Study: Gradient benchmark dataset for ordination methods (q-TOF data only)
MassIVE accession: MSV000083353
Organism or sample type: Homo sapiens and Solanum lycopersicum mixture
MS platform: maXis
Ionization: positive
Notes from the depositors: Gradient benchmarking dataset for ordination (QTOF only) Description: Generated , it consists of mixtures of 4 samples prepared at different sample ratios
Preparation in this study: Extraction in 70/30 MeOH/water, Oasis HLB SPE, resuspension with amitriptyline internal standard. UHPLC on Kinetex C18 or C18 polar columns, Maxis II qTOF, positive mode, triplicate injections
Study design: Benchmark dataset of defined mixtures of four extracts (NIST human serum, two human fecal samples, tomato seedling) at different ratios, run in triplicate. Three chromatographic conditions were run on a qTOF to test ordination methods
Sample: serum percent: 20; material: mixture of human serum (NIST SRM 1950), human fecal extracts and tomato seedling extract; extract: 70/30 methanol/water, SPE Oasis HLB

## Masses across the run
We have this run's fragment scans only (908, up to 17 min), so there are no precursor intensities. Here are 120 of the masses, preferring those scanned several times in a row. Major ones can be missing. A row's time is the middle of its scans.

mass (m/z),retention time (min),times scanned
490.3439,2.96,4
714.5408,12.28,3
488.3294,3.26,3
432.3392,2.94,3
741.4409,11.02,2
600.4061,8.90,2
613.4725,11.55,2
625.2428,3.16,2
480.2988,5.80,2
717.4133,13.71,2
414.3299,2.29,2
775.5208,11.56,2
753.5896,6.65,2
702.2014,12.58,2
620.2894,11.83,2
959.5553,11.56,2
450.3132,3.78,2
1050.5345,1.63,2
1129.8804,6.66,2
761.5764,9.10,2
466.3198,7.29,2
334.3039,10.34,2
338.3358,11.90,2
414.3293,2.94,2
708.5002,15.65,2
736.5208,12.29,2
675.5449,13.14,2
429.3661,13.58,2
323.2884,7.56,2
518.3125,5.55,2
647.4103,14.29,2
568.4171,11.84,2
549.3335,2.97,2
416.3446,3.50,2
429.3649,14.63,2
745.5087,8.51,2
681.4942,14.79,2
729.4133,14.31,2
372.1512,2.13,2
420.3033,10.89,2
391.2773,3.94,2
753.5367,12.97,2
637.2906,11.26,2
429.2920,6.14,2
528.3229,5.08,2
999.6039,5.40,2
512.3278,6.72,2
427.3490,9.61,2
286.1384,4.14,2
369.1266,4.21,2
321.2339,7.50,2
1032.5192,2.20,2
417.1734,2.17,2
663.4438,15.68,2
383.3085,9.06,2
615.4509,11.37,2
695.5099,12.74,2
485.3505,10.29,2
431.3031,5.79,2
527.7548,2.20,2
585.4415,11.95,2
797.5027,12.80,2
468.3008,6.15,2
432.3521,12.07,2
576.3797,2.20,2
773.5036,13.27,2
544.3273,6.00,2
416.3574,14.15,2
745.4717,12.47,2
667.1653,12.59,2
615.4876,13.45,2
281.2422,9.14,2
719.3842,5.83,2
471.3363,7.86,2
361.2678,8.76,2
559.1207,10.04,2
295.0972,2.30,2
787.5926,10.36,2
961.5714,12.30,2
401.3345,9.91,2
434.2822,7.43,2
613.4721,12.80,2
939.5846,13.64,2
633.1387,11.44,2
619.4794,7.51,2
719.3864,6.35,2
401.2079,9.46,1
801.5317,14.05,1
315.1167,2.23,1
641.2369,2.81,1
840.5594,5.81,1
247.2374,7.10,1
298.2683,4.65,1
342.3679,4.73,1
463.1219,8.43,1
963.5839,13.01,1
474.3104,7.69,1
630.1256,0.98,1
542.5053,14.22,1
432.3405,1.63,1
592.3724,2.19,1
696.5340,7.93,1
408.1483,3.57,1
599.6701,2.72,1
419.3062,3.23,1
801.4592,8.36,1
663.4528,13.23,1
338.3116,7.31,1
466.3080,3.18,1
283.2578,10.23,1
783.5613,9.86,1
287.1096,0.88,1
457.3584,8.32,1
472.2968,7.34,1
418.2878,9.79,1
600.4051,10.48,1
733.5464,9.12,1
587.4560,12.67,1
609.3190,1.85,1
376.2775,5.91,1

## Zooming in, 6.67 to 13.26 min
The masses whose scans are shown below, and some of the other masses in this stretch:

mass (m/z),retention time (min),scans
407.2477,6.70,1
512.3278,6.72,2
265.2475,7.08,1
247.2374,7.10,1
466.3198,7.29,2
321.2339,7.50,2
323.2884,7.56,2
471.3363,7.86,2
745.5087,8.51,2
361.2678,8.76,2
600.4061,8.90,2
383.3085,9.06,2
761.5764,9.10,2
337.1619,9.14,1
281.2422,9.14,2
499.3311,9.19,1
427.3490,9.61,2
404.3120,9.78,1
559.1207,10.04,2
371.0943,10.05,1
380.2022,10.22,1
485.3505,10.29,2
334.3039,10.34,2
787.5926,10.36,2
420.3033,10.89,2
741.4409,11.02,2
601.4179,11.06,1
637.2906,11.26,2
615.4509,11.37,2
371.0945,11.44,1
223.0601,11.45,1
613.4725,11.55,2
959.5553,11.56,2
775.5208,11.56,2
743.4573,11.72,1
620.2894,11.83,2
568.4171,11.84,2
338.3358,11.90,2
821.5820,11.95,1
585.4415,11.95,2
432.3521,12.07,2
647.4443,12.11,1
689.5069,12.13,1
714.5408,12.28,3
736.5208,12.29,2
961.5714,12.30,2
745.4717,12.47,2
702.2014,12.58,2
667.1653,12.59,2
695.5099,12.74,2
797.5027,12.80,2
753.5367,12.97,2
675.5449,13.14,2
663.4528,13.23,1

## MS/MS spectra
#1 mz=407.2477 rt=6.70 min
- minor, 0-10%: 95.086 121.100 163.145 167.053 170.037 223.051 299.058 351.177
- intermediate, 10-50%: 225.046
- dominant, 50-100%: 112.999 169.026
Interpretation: Reads as siloxane background ion. This scan alone may not settle the call. Estimated probability 0.93.

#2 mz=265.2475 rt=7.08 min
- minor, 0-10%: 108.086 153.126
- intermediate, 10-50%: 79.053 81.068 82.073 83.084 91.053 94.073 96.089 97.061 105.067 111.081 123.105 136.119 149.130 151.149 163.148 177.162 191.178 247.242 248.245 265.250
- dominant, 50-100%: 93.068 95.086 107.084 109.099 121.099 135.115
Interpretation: Tentative composition C16H34NaO+. Another ion of the same compound would help confirm this. Estimated probability 0.78.
Assigned peaks: m/z 83.084 C6H11+; m/z 97.061 C4H10NaO+; m/z 153.126 C8H18NaO+; m/z 265.250 precursor

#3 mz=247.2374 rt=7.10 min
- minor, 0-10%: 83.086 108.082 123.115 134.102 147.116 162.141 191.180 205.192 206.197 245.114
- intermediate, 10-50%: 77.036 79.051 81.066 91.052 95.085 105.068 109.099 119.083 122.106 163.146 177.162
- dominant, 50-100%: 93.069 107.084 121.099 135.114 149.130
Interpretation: Tentative composition C16H32Na+. Estimated probability 0.82.
Assigned peaks: m/z 83.086 C6H11+

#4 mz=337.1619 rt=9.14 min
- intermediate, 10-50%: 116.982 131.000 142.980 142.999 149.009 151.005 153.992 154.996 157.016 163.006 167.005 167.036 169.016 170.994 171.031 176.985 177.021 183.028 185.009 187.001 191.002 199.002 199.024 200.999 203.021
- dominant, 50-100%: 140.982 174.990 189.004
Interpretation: Reads as metal adduct ion. Estimated probability 0.71.

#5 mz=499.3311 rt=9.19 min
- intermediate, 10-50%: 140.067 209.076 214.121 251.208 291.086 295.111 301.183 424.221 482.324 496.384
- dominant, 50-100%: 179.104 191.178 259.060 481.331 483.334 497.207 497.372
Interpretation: Tentative composition C24H50O8P+. What was isolated is the M+2 isotope of that ion.

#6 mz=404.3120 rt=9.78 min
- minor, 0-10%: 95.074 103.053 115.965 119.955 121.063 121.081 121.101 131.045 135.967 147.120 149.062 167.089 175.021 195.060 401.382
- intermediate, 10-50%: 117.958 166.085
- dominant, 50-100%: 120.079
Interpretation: Likely Phe-C16:0, CCCCCCCCCCCCCCCC(=O)NC(Cc1ccccc1)C(=O)O or a close isomer (C25H41NO3, [M+H]+). Estimated probability 0.78. Likely class: Carboxylic acids and derivatives.
Assigned peaks: m/z 103.053 C8H7+; m/z 121.101 C9H13+; m/z 166.085 C9H12NO2+

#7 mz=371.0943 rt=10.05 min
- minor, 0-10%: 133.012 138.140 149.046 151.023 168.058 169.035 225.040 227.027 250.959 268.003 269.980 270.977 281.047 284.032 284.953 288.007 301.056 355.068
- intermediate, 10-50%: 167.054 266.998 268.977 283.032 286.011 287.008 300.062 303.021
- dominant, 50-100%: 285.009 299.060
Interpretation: Reads as siloxane background ion. Estimated probability 0.95.

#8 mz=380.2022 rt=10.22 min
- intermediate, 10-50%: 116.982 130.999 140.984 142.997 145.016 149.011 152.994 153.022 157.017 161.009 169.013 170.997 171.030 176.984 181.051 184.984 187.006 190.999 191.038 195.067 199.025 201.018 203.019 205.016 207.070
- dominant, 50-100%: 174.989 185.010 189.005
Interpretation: Reads as metal adduct ion. Estimated probability 0.60.

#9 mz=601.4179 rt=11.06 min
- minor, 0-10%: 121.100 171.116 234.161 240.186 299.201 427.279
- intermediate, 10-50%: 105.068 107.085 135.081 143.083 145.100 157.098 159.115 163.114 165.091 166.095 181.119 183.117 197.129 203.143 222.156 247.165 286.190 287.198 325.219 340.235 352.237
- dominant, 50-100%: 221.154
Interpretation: Tentative composition C40H57O4+. Estimated probability 0.79.
Assigned peaks: m/z 105.068 C8H9+; m/z 107.085 C8H11+; m/z 121.100 C9H13+; m/z 135.081 C9H11O+; m/z 145.100 C11H13+; m/z 159.115 C12H15+; m/z 165.091 C10H13O2+; m/z 171.116 C13H15+; m/z 183.117 C14H15+; m/z 203.143 C14H19O+; m/z 221.154 C14H21O2+; m/z 287.198 C19H27O2+; m/z 299.201 C20H27O2+; m/z 325.219 C22H29O2+; m/z 427.279 C27H39O4+

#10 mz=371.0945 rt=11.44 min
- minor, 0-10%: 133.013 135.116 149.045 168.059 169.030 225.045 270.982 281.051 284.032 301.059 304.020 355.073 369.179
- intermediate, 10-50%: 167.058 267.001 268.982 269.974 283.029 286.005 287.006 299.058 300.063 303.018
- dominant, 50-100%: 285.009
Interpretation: Reads as siloxane background ion. Estimated probability 0.95.

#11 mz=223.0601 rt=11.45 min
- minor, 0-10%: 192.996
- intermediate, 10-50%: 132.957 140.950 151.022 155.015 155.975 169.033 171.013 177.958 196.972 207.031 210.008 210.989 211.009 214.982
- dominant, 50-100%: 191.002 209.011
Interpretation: Composition C11H11O5+; not identified further. May be an in-source fragment. Some main peaks are unassigned, so the spectrum may be mixed.

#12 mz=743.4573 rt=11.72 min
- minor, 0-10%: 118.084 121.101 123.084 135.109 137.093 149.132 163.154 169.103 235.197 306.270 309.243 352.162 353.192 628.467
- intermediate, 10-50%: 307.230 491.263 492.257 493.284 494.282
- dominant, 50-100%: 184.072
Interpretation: Tentative composition C38H68N2O10P+. This scan alone may not settle the call. Estimated probability 0.68.
Assigned peaks: m/z 118.084 C5H12NO2+; m/z 121.101 C9H13+; m/z 137.093 C4H13N2O3+; m/z 149.132 C11H17+; m/z 169.103 C13H13+; m/z 184.072 C5H15NO4P+; m/z 628.467 C35H67NO6P+

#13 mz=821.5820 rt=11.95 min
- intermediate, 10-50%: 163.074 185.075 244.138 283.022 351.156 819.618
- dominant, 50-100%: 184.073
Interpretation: Tentative composition C46H82N2O8P+. This scan alone may not settle the call. Estimated probability 0.67.
Assigned peaks: m/z 163.074 C10H11O2+; m/z 184.073 C5H15NO4P+

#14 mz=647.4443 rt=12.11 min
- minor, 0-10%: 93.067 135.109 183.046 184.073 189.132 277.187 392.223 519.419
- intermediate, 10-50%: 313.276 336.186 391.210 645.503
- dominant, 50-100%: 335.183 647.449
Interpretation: Ion C36H64NaO8+, likely [M+Na]+ of C36H64O8; structure open. Estimated probability 0.76.
Assigned peaks: m/z 183.046 C12H7O2+; m/z 313.276 C19H37O3+; m/z 391.210 C20H32NaO6+; m/z 647.449 precursor

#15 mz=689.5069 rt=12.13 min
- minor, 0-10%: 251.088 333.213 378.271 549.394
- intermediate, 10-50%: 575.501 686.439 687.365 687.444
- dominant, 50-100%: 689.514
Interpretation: Tentative composition C38H74O8P+. This scan alone may not settle the call.

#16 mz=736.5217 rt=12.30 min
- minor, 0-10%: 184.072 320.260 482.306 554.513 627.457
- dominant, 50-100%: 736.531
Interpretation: A weak lead: PC O-34:6, C42H74NO7P, [M+H]+. This scan alone may not settle the call. Estimated probability 0.57.
Assigned peaks: m/z 184.072 C5H15NO4P+; m/z 320.260 C20H34NO2+; m/z 554.513 C34H68NO4+; m/z 736.531 precursor

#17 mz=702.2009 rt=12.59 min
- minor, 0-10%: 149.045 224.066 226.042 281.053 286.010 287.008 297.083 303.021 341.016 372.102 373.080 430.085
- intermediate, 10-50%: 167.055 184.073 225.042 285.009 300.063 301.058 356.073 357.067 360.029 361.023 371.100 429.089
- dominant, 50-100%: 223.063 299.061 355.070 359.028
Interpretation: Reads as siloxane background ion. Estimated probability 0.95.

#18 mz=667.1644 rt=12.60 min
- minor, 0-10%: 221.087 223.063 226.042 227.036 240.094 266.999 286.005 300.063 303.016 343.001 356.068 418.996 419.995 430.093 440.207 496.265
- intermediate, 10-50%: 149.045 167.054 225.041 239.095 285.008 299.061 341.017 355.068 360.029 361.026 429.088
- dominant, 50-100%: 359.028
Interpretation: Reads as siloxane background ion. Estimated probability 0.95.

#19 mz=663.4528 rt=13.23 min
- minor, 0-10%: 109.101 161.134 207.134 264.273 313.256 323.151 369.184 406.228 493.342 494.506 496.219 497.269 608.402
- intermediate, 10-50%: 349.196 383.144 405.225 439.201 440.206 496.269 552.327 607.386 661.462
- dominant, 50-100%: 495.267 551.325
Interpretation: [M+H]+ of C42H63O4P, probably Tris(2,4-di-tert-butylphenyl)phosphate, CC(C)(C)c1ccc(OP(=O)(Oc2ccc(C(C)(C)C)cc2C(C)(C)C)Oc2ccc(C(C)(C)C)cc2C(C)(C)C)c(C(C)(C)C)c1. Estimated probability 0.81. Likely class: Organic phosphoric acids and derivatives.
Chance of each structure for C42H63O4P [M+H]+: Tris(2,4-di-tert-butylphenyl)phosphate, CC(C)(C)c1ccc(OP(=O)(Oc2ccc(C(C)(C)C)cc2C(C)(C)C)Oc2ccc(C(C)(C)C)cc2C(C)(C)C)c(C(C)(C)C)c1, p=81%; not listed, p=19%
Assigned peaks: m/z 161.134 C12H17+; m/z 383.144 C22H24O4P+; m/z 439.201 C26H32O4P+; m/z 493.342 C29H50O4P+; m/z 495.267 C30H40O4P+; m/z 551.325 C34H48O4P+; m/z 607.386 C38H56O4P+ (loss of C4H8)

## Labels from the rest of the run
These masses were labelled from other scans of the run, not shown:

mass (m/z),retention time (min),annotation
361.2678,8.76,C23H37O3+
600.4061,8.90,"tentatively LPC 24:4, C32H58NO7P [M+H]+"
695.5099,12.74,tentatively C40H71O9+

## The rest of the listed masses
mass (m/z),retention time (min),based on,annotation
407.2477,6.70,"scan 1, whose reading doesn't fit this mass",not assigned
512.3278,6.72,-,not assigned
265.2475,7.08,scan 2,tentatively C16H34NaO+
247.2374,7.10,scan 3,tentatively C16H32Na+
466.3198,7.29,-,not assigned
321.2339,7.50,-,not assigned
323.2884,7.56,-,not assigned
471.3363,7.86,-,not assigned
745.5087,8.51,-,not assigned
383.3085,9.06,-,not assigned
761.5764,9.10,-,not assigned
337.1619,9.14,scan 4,probably a metal adduct ion
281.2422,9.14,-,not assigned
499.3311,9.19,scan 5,perhaps an isotope peak of C24H50O8P+
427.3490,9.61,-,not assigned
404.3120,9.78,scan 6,"likely Phe-C16:0 or an isomer, C25H41NO3 [M+H]+"
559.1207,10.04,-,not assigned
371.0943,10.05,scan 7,probably a siloxane background ion
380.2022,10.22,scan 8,probably a metal adduct ion
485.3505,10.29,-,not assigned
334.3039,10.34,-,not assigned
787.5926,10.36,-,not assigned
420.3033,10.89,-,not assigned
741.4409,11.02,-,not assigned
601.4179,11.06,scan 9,tentatively C40H57O4+
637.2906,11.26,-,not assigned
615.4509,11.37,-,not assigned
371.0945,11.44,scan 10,probably a siloxane background ion
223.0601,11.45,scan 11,probably C11H11O5+ (the spectrum may be mixed)
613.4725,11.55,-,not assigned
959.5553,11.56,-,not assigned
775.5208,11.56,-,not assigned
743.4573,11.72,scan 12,tentatively C38H68N2O10P+
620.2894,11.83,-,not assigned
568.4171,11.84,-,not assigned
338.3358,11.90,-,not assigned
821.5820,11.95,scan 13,tentatively C46H82N2O8P+
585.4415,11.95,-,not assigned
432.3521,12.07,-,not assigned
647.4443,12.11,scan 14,probably C36H64O8 [M+Na]+
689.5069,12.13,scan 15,tentatively C38H74O8P+
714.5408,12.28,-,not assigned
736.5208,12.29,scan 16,"tentatively PC O-34:6, C42H74NO7P [M+H]+"
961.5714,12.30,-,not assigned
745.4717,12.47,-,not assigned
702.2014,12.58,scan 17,probably a siloxane background ion
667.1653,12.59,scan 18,probably a siloxane background ion
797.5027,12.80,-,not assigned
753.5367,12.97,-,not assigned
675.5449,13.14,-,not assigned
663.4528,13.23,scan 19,"likely Tris(2,4-di-tert-butylphenyl)phosphate, C42H63O4P [M+H]+, usually a lab contaminant"